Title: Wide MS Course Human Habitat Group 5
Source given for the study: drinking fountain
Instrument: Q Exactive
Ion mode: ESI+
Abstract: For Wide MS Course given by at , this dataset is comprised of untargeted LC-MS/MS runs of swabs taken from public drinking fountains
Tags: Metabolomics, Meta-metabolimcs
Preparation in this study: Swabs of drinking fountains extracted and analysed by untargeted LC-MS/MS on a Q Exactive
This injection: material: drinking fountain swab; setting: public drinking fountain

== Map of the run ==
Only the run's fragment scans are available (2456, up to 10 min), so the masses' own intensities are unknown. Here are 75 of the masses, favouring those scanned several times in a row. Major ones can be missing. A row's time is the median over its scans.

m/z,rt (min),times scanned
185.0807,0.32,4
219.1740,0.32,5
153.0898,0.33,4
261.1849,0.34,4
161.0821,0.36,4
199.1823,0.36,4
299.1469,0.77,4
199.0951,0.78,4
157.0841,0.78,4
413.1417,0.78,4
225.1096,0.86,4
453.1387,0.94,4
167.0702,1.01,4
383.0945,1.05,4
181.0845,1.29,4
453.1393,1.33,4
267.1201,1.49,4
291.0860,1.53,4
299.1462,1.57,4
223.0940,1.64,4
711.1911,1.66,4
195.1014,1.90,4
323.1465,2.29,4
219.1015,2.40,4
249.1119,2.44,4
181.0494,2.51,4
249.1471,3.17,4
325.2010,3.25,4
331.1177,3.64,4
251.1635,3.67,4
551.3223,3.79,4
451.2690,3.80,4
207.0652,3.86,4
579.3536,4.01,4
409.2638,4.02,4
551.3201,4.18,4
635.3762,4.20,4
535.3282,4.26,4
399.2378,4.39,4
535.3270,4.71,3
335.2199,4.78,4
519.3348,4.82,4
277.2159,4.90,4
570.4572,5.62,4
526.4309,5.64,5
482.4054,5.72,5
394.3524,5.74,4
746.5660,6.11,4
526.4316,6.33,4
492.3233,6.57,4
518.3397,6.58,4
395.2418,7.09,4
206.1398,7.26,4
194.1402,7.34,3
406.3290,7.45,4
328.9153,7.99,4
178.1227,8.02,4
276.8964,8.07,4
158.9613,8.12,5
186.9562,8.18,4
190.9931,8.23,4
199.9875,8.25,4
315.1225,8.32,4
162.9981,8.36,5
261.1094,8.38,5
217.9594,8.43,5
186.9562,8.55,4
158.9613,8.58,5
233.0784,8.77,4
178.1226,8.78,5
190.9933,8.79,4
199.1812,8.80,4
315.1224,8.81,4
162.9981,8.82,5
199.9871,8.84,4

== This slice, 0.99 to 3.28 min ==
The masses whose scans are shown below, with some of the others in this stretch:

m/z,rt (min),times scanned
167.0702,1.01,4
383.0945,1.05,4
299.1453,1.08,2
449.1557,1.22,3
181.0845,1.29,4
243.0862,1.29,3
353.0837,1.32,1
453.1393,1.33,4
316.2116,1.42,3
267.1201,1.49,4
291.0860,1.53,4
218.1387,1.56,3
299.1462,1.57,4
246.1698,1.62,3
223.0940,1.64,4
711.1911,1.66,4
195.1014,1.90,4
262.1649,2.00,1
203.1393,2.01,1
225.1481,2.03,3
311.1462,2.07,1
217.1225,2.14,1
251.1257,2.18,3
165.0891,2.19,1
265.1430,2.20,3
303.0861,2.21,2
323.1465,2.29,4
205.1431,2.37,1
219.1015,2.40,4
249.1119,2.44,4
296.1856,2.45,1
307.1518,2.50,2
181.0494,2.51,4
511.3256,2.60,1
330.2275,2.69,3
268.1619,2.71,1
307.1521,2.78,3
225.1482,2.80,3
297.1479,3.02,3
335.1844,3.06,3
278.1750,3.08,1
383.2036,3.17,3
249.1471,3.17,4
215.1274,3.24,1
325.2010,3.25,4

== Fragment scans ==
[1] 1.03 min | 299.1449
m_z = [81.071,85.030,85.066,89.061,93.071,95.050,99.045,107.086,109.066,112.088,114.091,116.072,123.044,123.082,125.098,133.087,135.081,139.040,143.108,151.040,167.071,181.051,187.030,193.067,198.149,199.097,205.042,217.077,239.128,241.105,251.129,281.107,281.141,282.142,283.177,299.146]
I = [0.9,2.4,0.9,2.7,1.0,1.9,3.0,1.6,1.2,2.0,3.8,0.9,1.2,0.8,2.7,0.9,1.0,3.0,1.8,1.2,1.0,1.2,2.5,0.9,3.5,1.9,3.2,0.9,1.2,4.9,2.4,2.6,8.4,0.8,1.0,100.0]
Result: Tentative composition C13H24NaO6+. A better scan would help confirm this.

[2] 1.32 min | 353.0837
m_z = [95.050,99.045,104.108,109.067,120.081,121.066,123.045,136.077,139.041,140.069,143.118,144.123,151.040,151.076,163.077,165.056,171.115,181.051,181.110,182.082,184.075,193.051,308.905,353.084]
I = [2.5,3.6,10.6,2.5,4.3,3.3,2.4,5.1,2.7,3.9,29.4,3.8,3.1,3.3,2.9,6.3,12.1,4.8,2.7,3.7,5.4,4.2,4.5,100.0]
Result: Small ions: 143.118 C7H15N2O+, 120.081 C8H10N+. No formula scored well. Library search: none.

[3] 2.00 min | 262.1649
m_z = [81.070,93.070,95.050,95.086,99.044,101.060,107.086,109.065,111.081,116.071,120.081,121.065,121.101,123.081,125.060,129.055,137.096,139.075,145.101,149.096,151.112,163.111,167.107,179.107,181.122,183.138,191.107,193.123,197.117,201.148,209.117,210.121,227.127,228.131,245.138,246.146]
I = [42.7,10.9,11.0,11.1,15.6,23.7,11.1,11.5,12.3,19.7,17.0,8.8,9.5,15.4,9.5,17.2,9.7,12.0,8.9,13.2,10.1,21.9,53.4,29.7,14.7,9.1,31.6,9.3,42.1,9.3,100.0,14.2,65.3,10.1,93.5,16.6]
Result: Assigned ions: 245.138 C12H21O5+, 227.127 C12H19O4+, 209.117 C12H17O3+, 167.107 C10H15O2+. Ion formula C12H24NO5+; adduct and structure open. Confidence 1.00.

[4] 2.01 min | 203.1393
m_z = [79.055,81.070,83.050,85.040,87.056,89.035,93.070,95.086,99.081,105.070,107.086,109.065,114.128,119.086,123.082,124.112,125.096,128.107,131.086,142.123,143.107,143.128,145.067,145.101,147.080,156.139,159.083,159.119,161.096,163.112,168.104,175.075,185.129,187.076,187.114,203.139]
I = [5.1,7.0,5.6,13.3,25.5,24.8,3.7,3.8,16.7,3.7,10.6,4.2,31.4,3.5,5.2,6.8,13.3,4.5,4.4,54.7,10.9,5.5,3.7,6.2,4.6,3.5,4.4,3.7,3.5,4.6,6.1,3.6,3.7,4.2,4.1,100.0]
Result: Fragments: 142.123 C8H16NO+, 114.128 C7H16N+. Ion formula C9H19N2O3+; adduct and structure open. Confidence 0.99.

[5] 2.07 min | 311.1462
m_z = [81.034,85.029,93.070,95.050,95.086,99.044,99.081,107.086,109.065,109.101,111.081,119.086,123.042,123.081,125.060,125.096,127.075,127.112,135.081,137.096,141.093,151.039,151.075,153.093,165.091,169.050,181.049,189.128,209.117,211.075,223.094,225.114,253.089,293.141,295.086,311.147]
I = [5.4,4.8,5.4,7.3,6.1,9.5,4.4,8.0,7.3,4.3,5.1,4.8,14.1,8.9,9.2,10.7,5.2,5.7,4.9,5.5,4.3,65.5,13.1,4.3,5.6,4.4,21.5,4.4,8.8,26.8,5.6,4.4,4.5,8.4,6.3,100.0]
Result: Ion formula C14H24NaO6+; adduct and structure open. Another ion of the same compound would help confirm this. Confidence 0.96.

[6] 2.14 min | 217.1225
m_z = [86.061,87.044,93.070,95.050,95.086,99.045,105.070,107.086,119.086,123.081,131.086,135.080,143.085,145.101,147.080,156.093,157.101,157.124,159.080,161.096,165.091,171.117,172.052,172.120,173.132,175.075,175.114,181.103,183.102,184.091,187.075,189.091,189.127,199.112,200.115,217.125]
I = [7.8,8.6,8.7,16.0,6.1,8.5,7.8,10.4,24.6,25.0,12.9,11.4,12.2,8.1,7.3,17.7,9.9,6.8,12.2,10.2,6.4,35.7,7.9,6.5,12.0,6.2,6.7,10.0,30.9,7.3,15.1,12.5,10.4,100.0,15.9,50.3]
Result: Losses from the precursor: H2O to 199.112, C2H4 to 189.091, CO2 to 173.132, CH2O2 to 171.117. Small ions: 171.117 C13H15+, 143.085 C11H11+, 131.086 C10H11+, 119.086 C9H11+, 95.050 C6H7O+. No formula scored well. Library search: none.

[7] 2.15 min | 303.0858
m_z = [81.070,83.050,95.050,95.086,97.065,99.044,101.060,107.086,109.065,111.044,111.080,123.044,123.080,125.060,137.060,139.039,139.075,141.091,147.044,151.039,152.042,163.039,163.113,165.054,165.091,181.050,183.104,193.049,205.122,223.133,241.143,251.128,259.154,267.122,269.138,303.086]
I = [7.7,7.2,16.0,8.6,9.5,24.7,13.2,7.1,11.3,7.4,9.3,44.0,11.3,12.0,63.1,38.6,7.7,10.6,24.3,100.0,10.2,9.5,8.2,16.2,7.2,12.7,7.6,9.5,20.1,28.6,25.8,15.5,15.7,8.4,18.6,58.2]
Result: Ion formula C16H15O6+; adduct and structure open. Confidence 0.99.

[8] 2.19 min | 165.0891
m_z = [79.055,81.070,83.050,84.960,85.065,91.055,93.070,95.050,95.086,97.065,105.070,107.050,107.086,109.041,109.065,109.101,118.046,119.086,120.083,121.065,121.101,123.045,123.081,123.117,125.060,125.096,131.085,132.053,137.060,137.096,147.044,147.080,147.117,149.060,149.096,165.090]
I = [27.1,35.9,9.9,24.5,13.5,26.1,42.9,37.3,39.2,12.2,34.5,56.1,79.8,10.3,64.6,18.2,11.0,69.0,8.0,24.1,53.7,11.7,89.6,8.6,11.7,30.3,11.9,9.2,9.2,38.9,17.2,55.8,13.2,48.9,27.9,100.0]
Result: Assigned product ions: 119.086 C9H11+, 107.086 C8H11+. Ion formula C10H13O2+; adduct and structure open. Confidence 0.92.

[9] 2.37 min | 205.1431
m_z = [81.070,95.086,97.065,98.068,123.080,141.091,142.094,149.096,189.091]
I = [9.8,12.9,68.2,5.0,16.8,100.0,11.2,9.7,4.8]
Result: Fragment formulas: 141.091 C8H13O2+, 97.065 C6H9O+, 95.086 C7H11+, 81.070 C6H9+. C10H21O4+; most likely C10H20O4 as [M+H]+. No structure assigned. Confidence 0.96.

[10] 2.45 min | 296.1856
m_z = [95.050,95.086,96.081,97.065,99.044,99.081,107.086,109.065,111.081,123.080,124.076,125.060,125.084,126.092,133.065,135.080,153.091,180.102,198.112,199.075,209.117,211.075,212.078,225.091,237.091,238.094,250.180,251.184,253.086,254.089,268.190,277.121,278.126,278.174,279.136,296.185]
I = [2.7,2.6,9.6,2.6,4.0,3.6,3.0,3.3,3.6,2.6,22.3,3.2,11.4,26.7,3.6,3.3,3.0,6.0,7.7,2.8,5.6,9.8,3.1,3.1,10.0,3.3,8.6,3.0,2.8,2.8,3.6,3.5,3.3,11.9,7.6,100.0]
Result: Peaks explained: 278.174 C16H24NO3+, 250.180 C15H24NO2+, 198.112 C10H16NO3+, 126.092 C7H12NO+, 124.076 C7H10NO+, 96.081 C6H10N+. Ion formula C16H26NO4+; adduct and structure open. Confidence 0.98.

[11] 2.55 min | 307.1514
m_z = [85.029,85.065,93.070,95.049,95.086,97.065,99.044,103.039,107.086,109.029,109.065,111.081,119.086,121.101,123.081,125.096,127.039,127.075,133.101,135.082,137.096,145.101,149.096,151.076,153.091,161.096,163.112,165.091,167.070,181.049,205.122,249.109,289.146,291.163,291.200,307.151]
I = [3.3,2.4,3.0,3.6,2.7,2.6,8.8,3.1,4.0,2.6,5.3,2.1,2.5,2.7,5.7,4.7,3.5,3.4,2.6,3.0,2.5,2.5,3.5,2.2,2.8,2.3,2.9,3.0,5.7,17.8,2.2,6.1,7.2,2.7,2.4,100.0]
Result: C15H24NaO5+; most likely C15H24O5 as [M+Na]+. No structure assigned. Confidence 0.94.

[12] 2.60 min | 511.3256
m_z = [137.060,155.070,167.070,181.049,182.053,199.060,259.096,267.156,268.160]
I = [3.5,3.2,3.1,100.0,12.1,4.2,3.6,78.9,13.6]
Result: Tentative composition C26H48NaO8+. A better scan would help confirm this. Confidence 0.89.

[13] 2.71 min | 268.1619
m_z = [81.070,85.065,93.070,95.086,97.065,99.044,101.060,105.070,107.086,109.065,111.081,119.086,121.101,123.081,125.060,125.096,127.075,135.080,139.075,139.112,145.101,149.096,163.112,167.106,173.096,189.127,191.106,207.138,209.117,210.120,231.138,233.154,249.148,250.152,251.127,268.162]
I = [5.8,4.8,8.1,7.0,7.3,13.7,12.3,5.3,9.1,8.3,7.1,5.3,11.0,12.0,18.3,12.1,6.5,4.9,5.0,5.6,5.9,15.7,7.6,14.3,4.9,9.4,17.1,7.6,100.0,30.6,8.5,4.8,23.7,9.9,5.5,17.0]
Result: Tentative composition C15H23O4+. What was isolated is the M+1 isotope of that ion. Confidence 0.89.

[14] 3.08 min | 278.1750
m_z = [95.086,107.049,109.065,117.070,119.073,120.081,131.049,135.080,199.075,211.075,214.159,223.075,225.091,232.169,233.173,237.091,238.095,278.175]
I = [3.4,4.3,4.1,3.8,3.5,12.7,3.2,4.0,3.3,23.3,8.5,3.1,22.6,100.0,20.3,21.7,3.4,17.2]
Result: Fragment formulas: 232.169 C15H22NO+, 214.159 C15H20N+, 120.081 C8H10N+. C16H24NO3+; most likely C16H23NO3 as [M+H]+. No structure assigned. Confidence 0.99.

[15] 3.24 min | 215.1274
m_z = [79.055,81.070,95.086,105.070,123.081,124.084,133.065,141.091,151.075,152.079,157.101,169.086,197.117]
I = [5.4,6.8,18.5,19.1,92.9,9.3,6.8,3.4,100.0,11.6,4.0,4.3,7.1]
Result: Assigned product ions: 151.075 C9H11O2+, 105.070 C8H9+. Ion formula C11H19O4+; adduct and structure open. Confidence 1.00.

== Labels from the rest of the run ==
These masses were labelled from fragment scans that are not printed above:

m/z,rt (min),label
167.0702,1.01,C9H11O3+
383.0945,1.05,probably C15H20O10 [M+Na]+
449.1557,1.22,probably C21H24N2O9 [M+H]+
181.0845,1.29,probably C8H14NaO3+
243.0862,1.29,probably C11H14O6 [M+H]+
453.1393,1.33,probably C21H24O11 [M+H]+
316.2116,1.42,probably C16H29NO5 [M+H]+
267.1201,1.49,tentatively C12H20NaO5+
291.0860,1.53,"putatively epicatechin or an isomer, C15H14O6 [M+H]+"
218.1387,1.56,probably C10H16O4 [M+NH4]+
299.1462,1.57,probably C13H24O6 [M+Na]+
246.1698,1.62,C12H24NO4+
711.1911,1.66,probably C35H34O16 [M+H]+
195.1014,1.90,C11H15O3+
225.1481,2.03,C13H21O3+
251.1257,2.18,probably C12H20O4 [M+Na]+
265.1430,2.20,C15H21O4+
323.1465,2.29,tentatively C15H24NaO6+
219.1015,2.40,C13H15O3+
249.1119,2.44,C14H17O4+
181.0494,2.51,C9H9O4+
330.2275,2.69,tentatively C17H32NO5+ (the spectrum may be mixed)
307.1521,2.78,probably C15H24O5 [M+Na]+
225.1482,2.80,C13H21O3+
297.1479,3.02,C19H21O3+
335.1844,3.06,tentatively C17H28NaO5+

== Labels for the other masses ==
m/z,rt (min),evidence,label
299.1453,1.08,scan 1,tentatively C13H24NaO6+
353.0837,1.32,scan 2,unassigned
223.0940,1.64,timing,probably [M+Na]+ of the molecule that gives 218.1387 (C10H16O4)
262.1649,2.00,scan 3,C12H24NO5+
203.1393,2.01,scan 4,C9H19N2O3+
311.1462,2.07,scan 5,probably C14H24NaO6+
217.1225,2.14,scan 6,unassigned
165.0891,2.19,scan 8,C10H13O2+
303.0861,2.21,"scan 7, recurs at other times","C16H15O6+ (perhaps background, or a peak's tail)"
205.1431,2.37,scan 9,probably C10H20O4 [M+H]+
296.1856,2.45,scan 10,C16H26NO4+
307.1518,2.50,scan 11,probably C15H24O5 [M+Na]+
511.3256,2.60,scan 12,tentatively C26H48NaO8+
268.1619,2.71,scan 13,perhaps an isotope peak of C15H23O4+
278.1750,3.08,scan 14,probably C16H23NO3 [M+H]+
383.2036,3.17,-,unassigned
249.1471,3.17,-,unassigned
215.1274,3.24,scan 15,C11H19O4+
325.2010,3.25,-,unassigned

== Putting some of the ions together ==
- At 1.56 min, 2 masses probably come from one molecule, C10H16O4: 218.1387 [M+NH4]+ and 223.0940 [M+Na]+.